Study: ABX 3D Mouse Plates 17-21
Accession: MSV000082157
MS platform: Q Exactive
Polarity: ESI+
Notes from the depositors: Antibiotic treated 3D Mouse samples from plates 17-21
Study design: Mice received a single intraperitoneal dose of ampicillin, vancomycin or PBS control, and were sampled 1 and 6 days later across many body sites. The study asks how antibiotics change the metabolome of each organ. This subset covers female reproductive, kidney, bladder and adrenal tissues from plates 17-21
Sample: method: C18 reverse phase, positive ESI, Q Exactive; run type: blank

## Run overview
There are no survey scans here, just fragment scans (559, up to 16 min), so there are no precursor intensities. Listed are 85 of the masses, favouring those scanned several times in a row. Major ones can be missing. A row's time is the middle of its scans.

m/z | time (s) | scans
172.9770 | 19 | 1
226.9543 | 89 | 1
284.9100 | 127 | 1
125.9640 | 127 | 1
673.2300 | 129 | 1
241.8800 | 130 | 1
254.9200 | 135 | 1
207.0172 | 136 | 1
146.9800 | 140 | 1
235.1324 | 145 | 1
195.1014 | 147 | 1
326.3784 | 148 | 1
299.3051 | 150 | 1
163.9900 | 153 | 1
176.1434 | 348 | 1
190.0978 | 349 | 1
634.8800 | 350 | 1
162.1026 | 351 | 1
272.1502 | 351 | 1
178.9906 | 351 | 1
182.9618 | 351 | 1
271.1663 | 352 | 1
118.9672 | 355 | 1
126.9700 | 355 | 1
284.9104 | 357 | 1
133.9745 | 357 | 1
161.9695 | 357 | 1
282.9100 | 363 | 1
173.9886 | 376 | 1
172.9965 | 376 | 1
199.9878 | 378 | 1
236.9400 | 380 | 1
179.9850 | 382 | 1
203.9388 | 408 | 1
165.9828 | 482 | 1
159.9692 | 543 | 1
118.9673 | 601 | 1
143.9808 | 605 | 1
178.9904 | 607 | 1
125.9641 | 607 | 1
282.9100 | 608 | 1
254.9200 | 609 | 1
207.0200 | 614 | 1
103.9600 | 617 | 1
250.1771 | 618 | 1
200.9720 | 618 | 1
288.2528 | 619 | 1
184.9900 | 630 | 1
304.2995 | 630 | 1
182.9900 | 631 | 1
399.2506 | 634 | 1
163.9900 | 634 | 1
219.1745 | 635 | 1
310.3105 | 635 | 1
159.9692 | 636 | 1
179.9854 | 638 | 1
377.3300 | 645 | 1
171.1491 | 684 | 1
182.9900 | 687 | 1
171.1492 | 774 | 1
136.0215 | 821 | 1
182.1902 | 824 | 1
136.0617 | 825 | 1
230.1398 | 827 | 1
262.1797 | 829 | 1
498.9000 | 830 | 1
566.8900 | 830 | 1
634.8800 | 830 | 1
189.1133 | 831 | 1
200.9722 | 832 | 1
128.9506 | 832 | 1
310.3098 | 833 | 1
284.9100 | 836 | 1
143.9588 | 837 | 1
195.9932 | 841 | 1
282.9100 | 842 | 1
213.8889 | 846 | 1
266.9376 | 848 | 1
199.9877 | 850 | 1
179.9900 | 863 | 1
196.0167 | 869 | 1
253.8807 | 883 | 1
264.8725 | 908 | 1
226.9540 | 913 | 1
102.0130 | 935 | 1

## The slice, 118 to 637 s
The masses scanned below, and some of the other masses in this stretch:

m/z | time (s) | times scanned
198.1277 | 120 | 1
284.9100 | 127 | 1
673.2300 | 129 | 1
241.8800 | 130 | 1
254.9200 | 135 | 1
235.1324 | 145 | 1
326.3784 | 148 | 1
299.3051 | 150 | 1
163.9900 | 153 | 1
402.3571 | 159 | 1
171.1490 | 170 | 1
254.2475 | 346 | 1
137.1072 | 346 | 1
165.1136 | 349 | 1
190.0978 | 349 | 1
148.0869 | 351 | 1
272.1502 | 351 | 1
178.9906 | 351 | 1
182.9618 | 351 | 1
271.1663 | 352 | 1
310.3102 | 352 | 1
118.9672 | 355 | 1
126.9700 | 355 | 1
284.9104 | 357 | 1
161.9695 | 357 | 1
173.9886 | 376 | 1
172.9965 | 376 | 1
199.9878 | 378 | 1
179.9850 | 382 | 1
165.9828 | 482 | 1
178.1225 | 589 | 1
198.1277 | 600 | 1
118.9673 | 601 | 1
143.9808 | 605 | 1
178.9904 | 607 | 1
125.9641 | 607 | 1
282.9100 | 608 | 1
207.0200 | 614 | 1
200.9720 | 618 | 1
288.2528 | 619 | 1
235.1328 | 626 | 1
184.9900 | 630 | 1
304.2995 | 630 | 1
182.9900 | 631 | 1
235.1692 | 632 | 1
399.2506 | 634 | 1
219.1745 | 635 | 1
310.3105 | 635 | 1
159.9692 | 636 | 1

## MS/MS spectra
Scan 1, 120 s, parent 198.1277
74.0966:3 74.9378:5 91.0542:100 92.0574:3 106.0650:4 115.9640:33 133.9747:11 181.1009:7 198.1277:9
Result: The ion is C14H16N+.
Annotated peaks: 91.0542 = C7H7+; 106.0650 = C7H8N+; 181.1009 = C14H13+; 198.1277 = precursor

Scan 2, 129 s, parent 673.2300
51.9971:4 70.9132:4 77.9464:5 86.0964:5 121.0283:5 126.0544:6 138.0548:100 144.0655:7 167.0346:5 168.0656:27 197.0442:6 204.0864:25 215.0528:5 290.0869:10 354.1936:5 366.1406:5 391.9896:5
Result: The ion is C25H41N2O19+. Likely class: Organooxygen compounds.
Annotated peaks: 86.0964 = C5H12N+; 121.0283 = C7H5O2+; 126.0544 = C6H8NO2+; 138.0548 = C7H8NO2+; 144.0655 = C6H10NO3+; 167.0346 = C8H7O4+; 168.0656 = C8H10NO3+; 197.0442 = C9H9O5+; 204.0864 = C8H14NO5+; 290.0869 = C11H16NO8+; 366.1406 = C14H24NO10+
Ranked candidates for C25H42N2O20 [M+H-H2O]+: beta-Neup5Gc-(2->6)-Galp-(1->4)-GlcpNAc, CC(=O)NC1C(O)OC(CO)C(OC2OC(COC3(C(=O)O)CC(O)C(NC(=O)CO)C(C(O)C(O)CO)O3)C(O)C(O)C2O)C1O 0.09; alpha-Neup5Gc-(2->3)-Galp-(1->4)-GlcNAcp, CC(=O)NC1C(O)OC(CO)C(OC2OC(CO)C(O)C(OC3(C(=O)O)CC(O)C(NC(=O)CO)C(C(O)C(O)CO)O3)C2O)C1O 0.04; something else 0.87

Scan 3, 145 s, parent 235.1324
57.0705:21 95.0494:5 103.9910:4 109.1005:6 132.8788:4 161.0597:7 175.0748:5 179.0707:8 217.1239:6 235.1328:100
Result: The ion is C14H19O3+.
Annotated peaks: 57.0705 = C4H9+; 95.0494 = C6H7O+; 109.1005 = C8H13+; 161.0597 = C10H9O2+; 175.0748 = C11H11O2+; 179.0707 = C10H11O3+; 235.1328 = precursor

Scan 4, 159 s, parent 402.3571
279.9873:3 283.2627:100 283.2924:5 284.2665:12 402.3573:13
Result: The ion is C23H48NO4+.
Annotated peaks: 283.2627 = C18H35O2+; 402.3573 = precursor

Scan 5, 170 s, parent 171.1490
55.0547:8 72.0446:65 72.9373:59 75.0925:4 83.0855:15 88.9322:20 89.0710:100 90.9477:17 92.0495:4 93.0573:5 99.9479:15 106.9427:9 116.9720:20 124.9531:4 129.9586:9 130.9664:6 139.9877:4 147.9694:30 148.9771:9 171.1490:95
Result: C9H19N2O+; most likely C9H18N2O as [M+H]+. No structure assigned.
Annotated peaks: 55.0547 = C4H7+; 72.0446 = C3H6NO+; 83.0855 = C6H11+; 89.0710 = C3H9N2O+; 171.1490 = precursor
Ranked candidates for C9H18N2O [M+H]+: 3-Cyclohexyl-1,1-dimethylurea, CN(C)C(=O)NC1CCCCC1 0.29; something else 0.71

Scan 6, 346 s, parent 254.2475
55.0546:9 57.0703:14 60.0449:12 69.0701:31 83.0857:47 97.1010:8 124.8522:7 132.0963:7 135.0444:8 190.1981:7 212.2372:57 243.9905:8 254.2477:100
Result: The ion is C16H32NO+.
Annotated peaks: 55.0546 = C4H7+; 57.0703 = C4H9+; 60.0449 = C2H6NO+; 69.0701 = C5H9+; 83.0857 = C6H11+; 97.1010 = C7H13+; 212.2372 = C14H30N+; 254.2477 = precursor

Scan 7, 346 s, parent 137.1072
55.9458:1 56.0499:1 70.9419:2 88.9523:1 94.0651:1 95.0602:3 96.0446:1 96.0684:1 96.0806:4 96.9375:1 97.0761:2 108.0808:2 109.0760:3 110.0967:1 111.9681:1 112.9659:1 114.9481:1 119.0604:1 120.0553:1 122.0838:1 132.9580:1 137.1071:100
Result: The ion is C8H13N2+.
Annotated peaks: 56.0499 = C3H6N+; 94.0651 = C6H8N+; 95.0602 = C5H7N2+; 96.0806 = C6H10N+; 97.0761 = C5H9N2+; 108.0808 = C7H10N+; 109.0760 = C6H9N2+; 110.0967 = C7H12N+; 122.0838 = C7H10N2+•; 137.1071 = precursor

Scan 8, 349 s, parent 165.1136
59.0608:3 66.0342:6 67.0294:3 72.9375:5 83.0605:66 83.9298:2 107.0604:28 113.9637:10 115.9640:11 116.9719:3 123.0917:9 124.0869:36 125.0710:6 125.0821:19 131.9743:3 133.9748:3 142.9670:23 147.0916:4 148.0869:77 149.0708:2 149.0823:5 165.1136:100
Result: The ion is C8H13N4+.
Annotated peaks: 66.0342 = C4H4N+; 83.0605 = C4H7N2+; 107.0604 = C6H7N2+; 123.0917 = C7H11N2+; 124.0869 = C6H10N3+; 125.0821 = C5H9N4+; 148.0869 = C8H10N3+; 149.0823 = C7H9N4+; 165.1136 = precursor

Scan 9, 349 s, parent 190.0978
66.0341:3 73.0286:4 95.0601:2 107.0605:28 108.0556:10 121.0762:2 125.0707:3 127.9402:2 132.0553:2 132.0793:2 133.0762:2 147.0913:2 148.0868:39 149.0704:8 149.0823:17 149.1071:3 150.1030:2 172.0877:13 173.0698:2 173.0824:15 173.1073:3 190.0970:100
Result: The ion is C10H12N3O+.
Annotated peaks: 66.0341 = C4H4N+; 95.0601 = C5H7N2+; 107.0605 = C6H7N2+; 108.0556 = C5H6N3+; 121.0762 = C7H9N2+; 125.0707 = C6H9N2O+; 132.0553 = C7H6N3+; 133.0762 = C8H9N2+; 147.0913 = C9H11N2+; 148.0868 = C8H10N3+; 149.0704 = C8H9N2O+; 172.0877 = C10H10N3+; 190.0970 = precursor

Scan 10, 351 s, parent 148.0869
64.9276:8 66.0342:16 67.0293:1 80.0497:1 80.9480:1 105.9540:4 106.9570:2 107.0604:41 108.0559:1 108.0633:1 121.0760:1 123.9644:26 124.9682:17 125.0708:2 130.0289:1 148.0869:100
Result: The ion is C8H10N3+. Possibly formed in the source.
Annotated peaks: 66.0342 = C4H4N+; 107.0604 = C6H7N2+; 148.0869 = precursor

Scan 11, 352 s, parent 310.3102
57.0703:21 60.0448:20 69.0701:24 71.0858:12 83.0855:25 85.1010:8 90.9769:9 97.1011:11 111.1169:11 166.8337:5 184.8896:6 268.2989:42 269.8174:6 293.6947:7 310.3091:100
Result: The ion is C20H40NO+.
Annotated peaks: 57.0703 = C4H9+; 60.0448 = C2H6NO+; 69.0701 = C5H9+; 71.0858 = C5H11+; 83.0855 = C6H11+; 85.1010 = C6H13+; 97.1011 = C7H13+; 111.1169 = C8H15+; 268.2989 = C18H38N+; 310.3091 = precursor

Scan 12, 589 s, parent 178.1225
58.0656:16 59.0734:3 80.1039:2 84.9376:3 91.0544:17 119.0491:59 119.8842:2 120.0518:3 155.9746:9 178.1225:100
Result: The ion is C11H16NO+.
Annotated peaks: 58.0656 = C3H8N+; 91.0544 = C7H7+; 119.0491 = C8H7O+; 178.1225 = precursor
Ranked candidates for C11H16NO [M]+: (3-formylphenyl)methyl-trimethylazanium, C[N+](C)(C)Cc1cccc(C=O)c1 0.18; (2-formylphenyl)methyl-trimethylazanium, C[N+](C)(C)Cc1ccccc1C=O 0.18; trimethyl(phenacyl)azanium, C[N+](C)(C)CC(=O)c1ccccc1 0.16; (4-formylphenyl)methyl-trimethylazanium, C[N+](C)(C)Cc1ccc(C=O)cc1 0.04; something else 0.44

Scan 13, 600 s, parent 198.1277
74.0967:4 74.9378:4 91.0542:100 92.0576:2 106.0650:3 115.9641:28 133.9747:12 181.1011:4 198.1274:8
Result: The ion is C14H16N+.
Annotated peaks: 91.0542 = C7H7+; 198.1274 = precursor

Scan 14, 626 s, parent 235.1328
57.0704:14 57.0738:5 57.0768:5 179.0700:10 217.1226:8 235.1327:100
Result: The ion is C14H19O3+.
Annotated peaks: 57.0704 = C4H9+; 179.0700 = C10H11O3+; 217.1226 = C14H17O2+; 235.1327 = precursor

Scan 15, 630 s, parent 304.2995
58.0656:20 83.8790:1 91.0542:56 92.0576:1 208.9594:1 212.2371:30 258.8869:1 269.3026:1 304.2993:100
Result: The ion is C21H38N+.
Annotated peaks: 58.0656 = C3H8N+; 91.0542 = C7H7+; 212.2371 = C14H30N+; 304.2993 = precursor

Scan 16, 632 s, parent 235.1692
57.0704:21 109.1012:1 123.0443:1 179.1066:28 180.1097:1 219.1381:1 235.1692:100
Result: The ion is C15H23O2+.
Annotated peaks: 57.0704 = C4H9+; 179.1066 = C11H15O2+; 235.1692 = precursor

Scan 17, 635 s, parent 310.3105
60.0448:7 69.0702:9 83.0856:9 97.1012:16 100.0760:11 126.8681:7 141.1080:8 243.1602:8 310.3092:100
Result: The ion is C20H40NO+.
Annotated peaks: 60.0448 = C2H6NO+; 69.0702 = C5H9+; 83.0856 = C6H11+; 97.1012 = C7H13+; 100.0760 = C5H10NO+; 310.3092 = precursor
Ranked candidates for C20H39NO [M+H]+: 4-[(Z)-hexadec-9-enyl]morpholine, CCCCCCC=CCCCCCCCCN1CCOCC1 0.19; something else 0.81

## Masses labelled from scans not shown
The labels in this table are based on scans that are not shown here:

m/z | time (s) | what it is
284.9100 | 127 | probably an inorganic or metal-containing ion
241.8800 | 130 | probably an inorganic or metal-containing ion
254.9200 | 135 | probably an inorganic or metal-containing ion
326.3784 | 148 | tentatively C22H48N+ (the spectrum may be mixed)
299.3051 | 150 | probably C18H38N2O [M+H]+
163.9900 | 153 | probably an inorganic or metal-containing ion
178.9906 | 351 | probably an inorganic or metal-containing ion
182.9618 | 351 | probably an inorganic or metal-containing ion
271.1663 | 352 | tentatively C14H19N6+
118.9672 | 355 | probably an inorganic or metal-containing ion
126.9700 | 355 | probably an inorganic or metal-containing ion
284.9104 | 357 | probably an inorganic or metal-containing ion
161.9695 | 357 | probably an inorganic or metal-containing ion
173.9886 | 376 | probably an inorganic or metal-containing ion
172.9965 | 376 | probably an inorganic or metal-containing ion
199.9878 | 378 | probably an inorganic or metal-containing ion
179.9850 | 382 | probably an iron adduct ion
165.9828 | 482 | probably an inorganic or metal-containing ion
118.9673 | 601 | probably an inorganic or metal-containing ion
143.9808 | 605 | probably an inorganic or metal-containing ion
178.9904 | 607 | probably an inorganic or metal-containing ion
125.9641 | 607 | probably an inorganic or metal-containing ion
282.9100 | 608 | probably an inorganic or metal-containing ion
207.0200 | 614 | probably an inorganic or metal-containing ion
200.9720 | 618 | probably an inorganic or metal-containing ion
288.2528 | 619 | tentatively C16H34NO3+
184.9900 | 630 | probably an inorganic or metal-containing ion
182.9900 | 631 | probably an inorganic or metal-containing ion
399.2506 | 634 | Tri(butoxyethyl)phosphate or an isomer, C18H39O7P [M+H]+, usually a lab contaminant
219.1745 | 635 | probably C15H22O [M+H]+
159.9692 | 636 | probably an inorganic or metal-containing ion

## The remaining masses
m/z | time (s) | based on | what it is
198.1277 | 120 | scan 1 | C14H16N+
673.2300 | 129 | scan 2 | C25H41N2O19+
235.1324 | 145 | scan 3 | C14H19O3+
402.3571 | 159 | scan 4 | C23H48NO4+
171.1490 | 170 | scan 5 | probably C9H18N2O [M+H]+
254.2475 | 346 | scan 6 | C16H32NO+
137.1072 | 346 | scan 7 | C8H13N2+
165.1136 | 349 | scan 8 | C8H13N4+
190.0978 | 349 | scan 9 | C10H12N3O+
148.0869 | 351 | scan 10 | C8H10N3+
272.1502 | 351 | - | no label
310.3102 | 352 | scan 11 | C20H40NO+
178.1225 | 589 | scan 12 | C11H16NO+
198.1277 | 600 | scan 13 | C14H16N+
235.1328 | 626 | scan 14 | C14H19O3+
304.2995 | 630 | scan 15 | C21H38N+
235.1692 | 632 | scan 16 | C15H23O2+
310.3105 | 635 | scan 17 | C20H40NO+